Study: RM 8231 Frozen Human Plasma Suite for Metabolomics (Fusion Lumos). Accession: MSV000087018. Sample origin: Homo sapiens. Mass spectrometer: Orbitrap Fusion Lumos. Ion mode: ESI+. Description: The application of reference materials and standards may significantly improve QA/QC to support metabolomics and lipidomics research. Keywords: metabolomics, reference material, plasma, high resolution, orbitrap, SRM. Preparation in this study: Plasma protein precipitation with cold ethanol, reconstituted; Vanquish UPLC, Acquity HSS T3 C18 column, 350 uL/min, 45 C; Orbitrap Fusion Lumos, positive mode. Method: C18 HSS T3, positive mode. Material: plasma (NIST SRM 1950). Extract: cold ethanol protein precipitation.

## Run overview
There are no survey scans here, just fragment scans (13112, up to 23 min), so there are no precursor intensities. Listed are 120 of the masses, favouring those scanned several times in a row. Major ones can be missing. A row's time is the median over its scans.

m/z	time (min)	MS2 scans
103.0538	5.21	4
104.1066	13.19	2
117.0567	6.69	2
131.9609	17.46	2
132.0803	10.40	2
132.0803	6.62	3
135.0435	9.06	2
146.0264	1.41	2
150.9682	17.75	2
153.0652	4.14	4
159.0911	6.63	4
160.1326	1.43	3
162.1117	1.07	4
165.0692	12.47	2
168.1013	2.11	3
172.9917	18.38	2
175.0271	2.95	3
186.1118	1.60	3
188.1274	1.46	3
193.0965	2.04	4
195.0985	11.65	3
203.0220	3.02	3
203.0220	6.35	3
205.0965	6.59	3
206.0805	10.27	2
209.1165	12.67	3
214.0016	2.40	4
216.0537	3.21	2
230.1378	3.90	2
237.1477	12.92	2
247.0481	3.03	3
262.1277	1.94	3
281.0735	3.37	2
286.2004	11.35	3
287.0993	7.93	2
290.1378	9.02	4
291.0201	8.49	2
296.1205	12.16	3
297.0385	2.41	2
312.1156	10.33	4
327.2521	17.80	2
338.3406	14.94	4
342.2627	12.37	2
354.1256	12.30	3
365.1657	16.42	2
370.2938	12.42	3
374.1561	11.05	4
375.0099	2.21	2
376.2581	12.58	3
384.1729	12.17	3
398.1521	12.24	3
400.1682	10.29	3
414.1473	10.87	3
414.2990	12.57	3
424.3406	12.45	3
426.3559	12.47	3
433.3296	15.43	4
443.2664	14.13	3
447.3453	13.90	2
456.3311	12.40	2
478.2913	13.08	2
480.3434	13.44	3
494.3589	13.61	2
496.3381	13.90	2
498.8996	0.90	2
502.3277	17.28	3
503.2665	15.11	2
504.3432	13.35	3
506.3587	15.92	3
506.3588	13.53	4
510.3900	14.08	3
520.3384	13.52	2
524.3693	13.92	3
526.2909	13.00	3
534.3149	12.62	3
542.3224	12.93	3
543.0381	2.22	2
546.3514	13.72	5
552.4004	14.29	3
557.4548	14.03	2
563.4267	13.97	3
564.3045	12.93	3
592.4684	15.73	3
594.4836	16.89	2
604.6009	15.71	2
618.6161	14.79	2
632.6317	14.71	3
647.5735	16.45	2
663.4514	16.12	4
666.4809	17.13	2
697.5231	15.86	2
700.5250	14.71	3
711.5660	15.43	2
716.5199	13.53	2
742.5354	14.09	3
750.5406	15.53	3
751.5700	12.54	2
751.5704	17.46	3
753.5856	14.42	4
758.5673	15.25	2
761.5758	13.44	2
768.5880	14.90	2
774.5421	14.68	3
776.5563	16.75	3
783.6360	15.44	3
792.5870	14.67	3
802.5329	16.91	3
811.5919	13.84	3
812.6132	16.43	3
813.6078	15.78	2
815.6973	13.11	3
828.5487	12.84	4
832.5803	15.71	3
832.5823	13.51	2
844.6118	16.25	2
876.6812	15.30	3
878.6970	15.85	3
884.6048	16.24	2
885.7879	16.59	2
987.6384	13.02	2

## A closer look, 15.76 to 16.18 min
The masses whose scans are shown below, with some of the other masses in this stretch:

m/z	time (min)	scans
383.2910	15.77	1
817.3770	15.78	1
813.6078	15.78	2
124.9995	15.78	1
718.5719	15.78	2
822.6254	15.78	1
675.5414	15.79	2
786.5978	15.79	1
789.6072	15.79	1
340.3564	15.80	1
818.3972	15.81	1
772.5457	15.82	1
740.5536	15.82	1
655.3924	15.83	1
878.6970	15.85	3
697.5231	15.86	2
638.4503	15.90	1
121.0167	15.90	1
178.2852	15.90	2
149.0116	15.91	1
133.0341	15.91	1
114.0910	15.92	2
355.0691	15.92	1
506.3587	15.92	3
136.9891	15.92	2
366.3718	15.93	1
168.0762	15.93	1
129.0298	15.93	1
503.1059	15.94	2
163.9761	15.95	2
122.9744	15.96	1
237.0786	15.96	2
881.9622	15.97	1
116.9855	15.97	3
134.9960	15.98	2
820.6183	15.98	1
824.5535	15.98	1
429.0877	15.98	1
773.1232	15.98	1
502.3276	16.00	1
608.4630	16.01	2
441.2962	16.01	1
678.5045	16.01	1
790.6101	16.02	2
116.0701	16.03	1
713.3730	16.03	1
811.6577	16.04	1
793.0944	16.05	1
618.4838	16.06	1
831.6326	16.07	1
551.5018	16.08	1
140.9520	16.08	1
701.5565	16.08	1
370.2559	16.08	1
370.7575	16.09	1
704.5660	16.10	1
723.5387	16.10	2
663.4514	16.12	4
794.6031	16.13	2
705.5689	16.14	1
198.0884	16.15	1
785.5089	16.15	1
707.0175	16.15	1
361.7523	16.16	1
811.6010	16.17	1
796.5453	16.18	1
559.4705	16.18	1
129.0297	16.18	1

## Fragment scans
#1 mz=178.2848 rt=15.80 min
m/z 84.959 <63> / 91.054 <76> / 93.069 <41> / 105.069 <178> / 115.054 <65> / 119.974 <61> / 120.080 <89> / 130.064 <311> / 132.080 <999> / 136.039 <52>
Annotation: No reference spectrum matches. No formula scored well.

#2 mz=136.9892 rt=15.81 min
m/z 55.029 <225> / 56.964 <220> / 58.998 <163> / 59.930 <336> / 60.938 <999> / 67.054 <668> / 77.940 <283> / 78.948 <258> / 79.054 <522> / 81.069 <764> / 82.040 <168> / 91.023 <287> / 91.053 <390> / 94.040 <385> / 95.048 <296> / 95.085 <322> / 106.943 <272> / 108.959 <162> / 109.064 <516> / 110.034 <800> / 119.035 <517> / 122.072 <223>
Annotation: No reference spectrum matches. No formula scored well.

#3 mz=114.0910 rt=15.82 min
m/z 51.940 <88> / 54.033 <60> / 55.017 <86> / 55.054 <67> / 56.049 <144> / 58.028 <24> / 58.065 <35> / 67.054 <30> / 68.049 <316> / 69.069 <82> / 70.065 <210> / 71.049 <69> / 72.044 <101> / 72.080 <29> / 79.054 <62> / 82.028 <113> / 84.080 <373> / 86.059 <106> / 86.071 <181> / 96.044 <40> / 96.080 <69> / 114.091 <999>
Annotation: Likely formula C6H11NO ([M+H]+, ion C6H12NO+). Estimated probability 0.71.
Peak formulas, by exact mass:
  54.033: C3H4N+ (loss of C3H8O)
  55.017: C3H3O+ (loss of C3H9N)
  55.054: C4H7+ (loss of C2H5NO)
  56.049: C3H6N+ (loss of C3H6O)
  58.028: C2H4NO+ (loss of C4H8)
  58.065: C3H8N+ (loss of C3H4O)
  67.054: C5H7+ (loss of CH5NO)
  68.049: C4H6N+ (loss of C2H6O)
  69.069: C5H9+ (loss of CH3NO)
  70.065: C4H8N+ (loss of C2H4O)
  71.049: C4H7O+ (loss of C2H5N)
  72.044: C3H6NO+ (loss of C3H6)
  72.080: C4H10N+ (loss of C2H2O)
  79.054: C6H7+ (loss of H2O + NH3)
  84.080: C5H10N+ (loss of CH2O)
  86.059: C4H8NO+ (loss of C2H4)
  96.080: C6H10N+ (loss of H2O)
  114.091: C6H12NO+ precursor
Candidates for C6H11NO [M+H]+, with the chance of each:
  16% Caprolactam, OC1=NCCCCC1
  5% 2-imino-4-methylpentanal, CC(C)CC(=N)C=O
  5% 2-iminohexanal, CCCCC(=N)C=O
  74% other

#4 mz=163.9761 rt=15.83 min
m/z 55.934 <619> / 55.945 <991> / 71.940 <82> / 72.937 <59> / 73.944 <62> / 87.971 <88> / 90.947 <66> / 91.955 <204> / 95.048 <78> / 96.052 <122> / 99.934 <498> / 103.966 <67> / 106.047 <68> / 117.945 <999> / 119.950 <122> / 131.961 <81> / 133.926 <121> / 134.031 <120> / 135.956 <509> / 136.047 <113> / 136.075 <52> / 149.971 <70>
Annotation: Reads as inorganic or metal-containing ion. Estimated probability 0.80.

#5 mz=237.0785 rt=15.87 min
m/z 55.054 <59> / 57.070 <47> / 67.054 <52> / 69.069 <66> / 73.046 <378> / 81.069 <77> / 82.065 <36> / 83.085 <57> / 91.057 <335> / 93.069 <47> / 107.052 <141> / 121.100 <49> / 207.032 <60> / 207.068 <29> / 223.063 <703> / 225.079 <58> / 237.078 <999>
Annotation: Reads as siloxane background ion. Estimated probability 0.95.

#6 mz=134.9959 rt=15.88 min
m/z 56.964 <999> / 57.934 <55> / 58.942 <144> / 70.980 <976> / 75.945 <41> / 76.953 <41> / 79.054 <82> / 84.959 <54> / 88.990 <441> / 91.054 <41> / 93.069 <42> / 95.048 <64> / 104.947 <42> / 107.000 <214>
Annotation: Reads as calcium adduct ion (CaC2H7O4+). Estimated probability 0.93.

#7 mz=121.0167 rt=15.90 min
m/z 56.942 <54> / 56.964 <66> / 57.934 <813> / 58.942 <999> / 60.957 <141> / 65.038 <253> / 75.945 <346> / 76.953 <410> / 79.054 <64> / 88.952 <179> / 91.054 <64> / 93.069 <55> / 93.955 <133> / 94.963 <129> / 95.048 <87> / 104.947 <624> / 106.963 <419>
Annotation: Reads as inorganic or metal-containing ion. Estimated probability 0.80.

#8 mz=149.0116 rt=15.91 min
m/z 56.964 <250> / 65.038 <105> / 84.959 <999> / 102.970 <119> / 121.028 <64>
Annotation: Reads as calcium adduct ion (CaC3H9O4+). A better scan would help confirm this. Estimated probability 0.94.

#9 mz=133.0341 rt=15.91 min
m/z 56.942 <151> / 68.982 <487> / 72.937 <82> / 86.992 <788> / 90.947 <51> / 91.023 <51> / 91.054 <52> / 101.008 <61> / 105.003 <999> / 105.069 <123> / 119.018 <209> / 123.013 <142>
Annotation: Reads as magnesium adduct ion (MgC3H9O4+). Estimated probability 0.97.

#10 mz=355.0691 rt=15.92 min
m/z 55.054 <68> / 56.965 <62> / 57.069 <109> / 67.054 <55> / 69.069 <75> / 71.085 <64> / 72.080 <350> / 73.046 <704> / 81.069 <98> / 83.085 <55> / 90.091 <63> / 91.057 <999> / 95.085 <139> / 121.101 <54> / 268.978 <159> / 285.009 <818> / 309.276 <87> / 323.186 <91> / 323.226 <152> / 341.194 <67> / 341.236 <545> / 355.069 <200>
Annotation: Reads as metal adduct ion. Estimated probability 0.97.

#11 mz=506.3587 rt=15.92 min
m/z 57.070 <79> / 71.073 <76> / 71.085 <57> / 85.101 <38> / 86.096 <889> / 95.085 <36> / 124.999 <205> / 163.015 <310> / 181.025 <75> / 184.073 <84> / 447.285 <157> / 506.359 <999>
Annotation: Ion formula C26H53NO6P+; adduct and structure open. Estimated probability 1.00.
Peak formulas, by exact mass:
  57.070: C4H9+
  71.085: C5H11+
  85.101: C6H13+
  86.096: C5H12N+
  95.085: C7H11+
  124.999: C2H6O4P+
  163.015: C5H8O4P+
  181.025: C5H10O5P+
  184.073: C5H15NO4P+
  447.285: C23H44O6P+ (loss of C3H9N)
  506.359: C26H53NO6P+ precursor

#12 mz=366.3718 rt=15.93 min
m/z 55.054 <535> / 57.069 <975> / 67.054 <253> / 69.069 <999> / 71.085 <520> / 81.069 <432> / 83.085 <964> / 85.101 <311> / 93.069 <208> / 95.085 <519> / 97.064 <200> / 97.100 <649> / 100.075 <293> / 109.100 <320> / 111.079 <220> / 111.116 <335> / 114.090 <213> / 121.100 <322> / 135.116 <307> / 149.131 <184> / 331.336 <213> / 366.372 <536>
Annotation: Likely formula C24H47NO ([M+H]+, ion C24H48NO+). Estimated probability 0.95.
Peak formulas, by exact mass:
  55.054: C4H7+
  57.069: C4H9+
  67.054: C5H7+
  69.069: C5H9+
  71.085: C5H11+
  81.069: C6H9+
  83.085: C6H11+
  85.101: C6H13+
  93.069: C7H9+
  95.085: C7H11+
  97.064: C6H9O+
  97.100: C7H13+
  100.075: C5H10NO+
  109.100: C8H13+
  111.079: C7H11O+
  111.116: C8H15+
  114.090: C6H12NO+
  121.100: C9H13+
  135.116: C10H15+
  149.131: C11H17+
  366.372: C24H48NO+ precursor

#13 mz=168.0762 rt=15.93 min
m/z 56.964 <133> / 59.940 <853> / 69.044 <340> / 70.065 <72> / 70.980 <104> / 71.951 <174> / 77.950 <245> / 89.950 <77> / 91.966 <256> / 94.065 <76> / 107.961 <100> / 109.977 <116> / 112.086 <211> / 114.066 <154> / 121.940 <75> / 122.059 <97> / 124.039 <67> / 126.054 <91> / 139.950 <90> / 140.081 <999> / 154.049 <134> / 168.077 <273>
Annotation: Tentative composition C7H10N3O2+. A better scan would help confirm this.

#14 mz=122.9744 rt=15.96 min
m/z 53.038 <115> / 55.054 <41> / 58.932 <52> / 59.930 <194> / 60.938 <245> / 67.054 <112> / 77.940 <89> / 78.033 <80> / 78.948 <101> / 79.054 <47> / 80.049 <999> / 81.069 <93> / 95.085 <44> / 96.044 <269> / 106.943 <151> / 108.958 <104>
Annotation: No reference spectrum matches. No formula scored well.

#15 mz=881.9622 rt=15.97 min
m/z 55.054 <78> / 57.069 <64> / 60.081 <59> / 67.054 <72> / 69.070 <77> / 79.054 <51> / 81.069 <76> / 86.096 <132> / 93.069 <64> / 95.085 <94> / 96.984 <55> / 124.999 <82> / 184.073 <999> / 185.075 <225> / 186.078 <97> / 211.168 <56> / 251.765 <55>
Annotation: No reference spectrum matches. No formula scored well. By mass alone: 95.085 C7H11+, 93.069 C7H9+, 86.096 C5H12N+, 81.069 C6H9+, 79.054 C6H7+, 69.070 C5H9+, 67.054 C5H7+, 60.081 C3H10N+, 57.069 C4H9+, 55.054 C4H7+.

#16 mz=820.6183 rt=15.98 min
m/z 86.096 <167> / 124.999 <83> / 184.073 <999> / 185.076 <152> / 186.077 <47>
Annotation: Level 3: PC O-40:6 | C48H86NO7P | [M+H]+.
Peak formulas, by exact mass:
  86.096: C5H12N+
  124.999: C2H6O4P+
  184.073: C5H15NO4P+

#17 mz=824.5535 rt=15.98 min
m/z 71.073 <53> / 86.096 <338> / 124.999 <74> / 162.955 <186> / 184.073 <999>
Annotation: A weak lead: PC 36:2, C44H84NO8P, [M+K]+. Another ion of the same compound would help confirm this. Estimated probability 0.63.
Peak formulas, by exact mass:
  86.096: C5H12N+
  162.955: C2H5KO4P+

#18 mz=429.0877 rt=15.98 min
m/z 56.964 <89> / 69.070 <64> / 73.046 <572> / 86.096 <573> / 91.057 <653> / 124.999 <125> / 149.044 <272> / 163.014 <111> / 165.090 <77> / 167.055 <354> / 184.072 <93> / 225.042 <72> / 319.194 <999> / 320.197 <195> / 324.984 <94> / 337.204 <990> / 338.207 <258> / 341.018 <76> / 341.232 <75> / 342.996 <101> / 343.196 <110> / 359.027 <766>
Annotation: Reads as metal adduct ion. Estimated probability 0.78.

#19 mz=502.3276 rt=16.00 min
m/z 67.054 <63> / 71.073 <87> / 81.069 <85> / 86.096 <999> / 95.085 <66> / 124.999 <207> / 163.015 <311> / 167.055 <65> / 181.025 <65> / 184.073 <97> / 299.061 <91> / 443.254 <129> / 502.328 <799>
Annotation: Likely formula C26H48NO6P ([M+H]+, ion C26H49NO6P+). Estimated probability 0.72. Likely class: Glycerophospholipids.
Peak formulas, by exact mass:
  67.054: C5H7+
  81.069: C6H9+
  86.096: C5H12N+
  95.085: C7H11+
  124.999: C2H6O4P+
  163.015: C5H8O4P+
  181.025: C5H10O5P+
  184.073: C5H15NO4P+
  502.328: C26H49NO6P+ precursor

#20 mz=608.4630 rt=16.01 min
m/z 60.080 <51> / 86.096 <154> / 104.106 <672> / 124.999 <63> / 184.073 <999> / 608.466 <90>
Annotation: Lipid: LPC 24:0 (C32H66NO7P, [M+H]+). The spectrum gives chain length, not branching or attachment site.
Peak formulas, by exact mass:
  60.080: C3H10N+
  86.096: C5H12N+
  104.106: C5H14NO+
  124.999: C2H6O4P+
  184.073: C5H15NO4P+
  608.466: C32H67NO7P+ precursor

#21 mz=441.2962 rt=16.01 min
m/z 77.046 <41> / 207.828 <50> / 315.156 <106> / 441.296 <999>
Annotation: Likely formula C26H42O4 ([M+Na]+, ion C26H42NaO4+). Estimated probability 0.72. Likely class: Benzene and substituted derivatives.
Peak formulas, by exact mass:
  315.156: C17H24NaO4+ (loss of C9H18)
  441.296: C26H42NaO4+ precursor

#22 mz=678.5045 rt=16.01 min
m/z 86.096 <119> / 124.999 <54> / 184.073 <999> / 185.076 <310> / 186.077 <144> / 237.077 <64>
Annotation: [M+H]+ of PC 28:0, C36H72NO8P (rule-based lipid annotation).
Peak formulas, by exact mass:
  86.096: C5H12N+
  124.999: C2H6O4P+
  184.073: C5H15NO4P+

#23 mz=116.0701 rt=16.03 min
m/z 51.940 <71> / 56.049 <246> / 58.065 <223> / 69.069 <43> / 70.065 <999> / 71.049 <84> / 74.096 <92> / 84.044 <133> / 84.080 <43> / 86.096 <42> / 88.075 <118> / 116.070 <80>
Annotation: [M+H]+ of C5H9NO2; best candidate, uncertain: Proline, O=C(O)C1CCCN1. Estimated probability 0.69.
Peak formulas, by exact mass:
  56.049: C3H6N+ (loss of C2H4O2)
  58.065: C3H8N+ (loss of C2H2O2)
  70.065: C4H8N+ (loss of CH2O2)
  71.049: C4H7O+ (loss of CH3NO)
  84.044: C4H6NO+ (loss of CH4O)
  88.075: C4H10NO+ (loss of CO)
  116.070: C5H10NO2+ precursor
Candidates for C5H9NO2 [M+H]+, with the chance of each:
  69% Proline, O=C(O)C1CCCN1
  31% other

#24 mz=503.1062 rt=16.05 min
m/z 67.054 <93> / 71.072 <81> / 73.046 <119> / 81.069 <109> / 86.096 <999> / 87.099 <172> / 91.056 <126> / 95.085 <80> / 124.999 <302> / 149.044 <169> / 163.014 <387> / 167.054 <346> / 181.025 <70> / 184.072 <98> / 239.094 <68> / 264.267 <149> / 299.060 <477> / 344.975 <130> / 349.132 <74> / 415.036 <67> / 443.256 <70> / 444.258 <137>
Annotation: Reads as metal adduct ion. Estimated probability 0.77.

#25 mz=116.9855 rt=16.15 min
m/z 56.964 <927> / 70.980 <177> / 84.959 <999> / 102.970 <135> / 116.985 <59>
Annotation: Reads as inorganic or metal-containing ion. Estimated probability 0.80.

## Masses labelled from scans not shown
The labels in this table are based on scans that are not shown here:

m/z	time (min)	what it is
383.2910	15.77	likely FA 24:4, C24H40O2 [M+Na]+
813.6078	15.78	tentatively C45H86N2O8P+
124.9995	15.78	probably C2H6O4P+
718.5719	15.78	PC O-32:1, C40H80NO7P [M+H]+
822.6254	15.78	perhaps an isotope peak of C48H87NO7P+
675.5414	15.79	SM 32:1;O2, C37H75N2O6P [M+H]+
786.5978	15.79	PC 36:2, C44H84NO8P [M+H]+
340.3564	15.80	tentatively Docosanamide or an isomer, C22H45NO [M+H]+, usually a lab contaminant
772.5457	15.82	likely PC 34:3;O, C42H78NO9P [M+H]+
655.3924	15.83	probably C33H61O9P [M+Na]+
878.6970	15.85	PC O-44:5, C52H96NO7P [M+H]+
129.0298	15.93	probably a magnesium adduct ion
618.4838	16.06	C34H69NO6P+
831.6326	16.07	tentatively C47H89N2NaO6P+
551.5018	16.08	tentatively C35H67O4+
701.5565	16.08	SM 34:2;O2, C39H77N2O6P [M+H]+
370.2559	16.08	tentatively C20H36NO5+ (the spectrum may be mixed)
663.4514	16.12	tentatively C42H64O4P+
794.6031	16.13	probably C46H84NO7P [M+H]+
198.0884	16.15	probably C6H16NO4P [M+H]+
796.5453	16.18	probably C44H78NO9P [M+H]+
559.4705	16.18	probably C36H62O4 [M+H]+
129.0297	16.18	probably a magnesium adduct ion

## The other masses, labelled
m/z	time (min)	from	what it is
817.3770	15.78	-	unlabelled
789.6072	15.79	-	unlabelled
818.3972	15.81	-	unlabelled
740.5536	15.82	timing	probably [M+Na]+ of the molecule that gives 718.5719 (PC O-32:1)
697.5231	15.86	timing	probably [M+Na]+ of the molecule that gives 675.5414 (SM 32:1;O2)
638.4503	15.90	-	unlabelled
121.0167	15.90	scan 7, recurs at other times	probably an inorganic or metal-containing ion (perhaps background, or a peak's tail)
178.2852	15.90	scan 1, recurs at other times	unlabelled (perhaps background, or a peak's tail)
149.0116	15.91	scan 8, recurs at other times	probably a calcium adduct ion (perhaps background, or a peak's tail)
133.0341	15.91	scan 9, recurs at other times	probably a magnesium adduct ion (perhaps background, or a peak's tail)
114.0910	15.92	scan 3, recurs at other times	probably C6H11NO [M+H]+ (perhaps background, or a peak's tail)
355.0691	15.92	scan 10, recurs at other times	probably a metal adduct ion (perhaps background, or a peak's tail)
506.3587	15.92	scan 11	C26H53NO6P+
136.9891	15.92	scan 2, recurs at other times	unlabelled (perhaps background, or a peak's tail)
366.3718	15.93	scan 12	probably C24H47NO [M+H]+
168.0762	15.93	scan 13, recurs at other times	tentatively C7H10N3O2+ (perhaps background, or a peak's tail)
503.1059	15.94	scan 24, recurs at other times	probably a metal adduct ion (perhaps background, or a peak's tail)
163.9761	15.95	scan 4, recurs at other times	probably an inorganic or metal-containing ion (perhaps background, or a peak's tail)
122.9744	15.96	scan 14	unlabelled
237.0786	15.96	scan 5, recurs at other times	probably a siloxane background ion (perhaps background, or a peak's tail)
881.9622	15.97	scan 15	unlabelled
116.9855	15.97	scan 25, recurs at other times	probably an inorganic or metal-containing ion (perhaps background, or a peak's tail)
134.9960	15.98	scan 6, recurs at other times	probably a calcium adduct ion (perhaps background, or a peak's tail)
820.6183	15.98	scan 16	PC O-40:6, C48H86NO7P [M+H]+
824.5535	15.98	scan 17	tentatively PC 36:2, C44H84NO8P [M+K]+
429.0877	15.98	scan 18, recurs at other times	probably a metal adduct ion (perhaps background, or a peak's tail)
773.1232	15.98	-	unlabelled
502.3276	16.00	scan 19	probably C26H48NO6P [M+H]+
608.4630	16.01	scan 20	LPC 24:0, C32H66NO7P [M+H]+
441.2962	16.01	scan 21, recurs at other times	probably C26H42O4 [M+Na]+ (perhaps background, or a peak's tail)
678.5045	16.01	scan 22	PC 28:0, C36H72NO8P [M+H]+
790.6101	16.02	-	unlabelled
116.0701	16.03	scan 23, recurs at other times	tentatively Proline, C5H9NO2 [M+H]+ (perhaps background, or a peak's tail)
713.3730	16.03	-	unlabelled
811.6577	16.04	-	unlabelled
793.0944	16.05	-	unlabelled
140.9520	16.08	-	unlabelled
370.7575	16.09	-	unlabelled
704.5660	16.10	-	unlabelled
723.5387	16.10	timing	probably [M+Na]+ of the molecule that gives 701.5565 (SM 34:2;O2)
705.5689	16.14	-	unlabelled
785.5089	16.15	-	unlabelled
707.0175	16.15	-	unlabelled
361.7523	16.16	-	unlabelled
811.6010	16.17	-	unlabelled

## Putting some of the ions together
- At 15.78 min, 2 masses probably come from one molecule, PC O-32:1 (C40H80NO7P): 718.5719 [M+H]+ and 740.5536 [M+Na]+.
- At 15.79 min, 2 masses probably come from one molecule, SM 32:1;O2 (C37H75N2O6P): 675.5414 [M+H]+ and 697.5231 [M+Na]+.
- At 16.08 min, 2 masses probably come from one molecule, SM 34:2;O2 (C39H77N2O6P): 701.5565 [M+H]+ and 723.5387 [M+Na]+.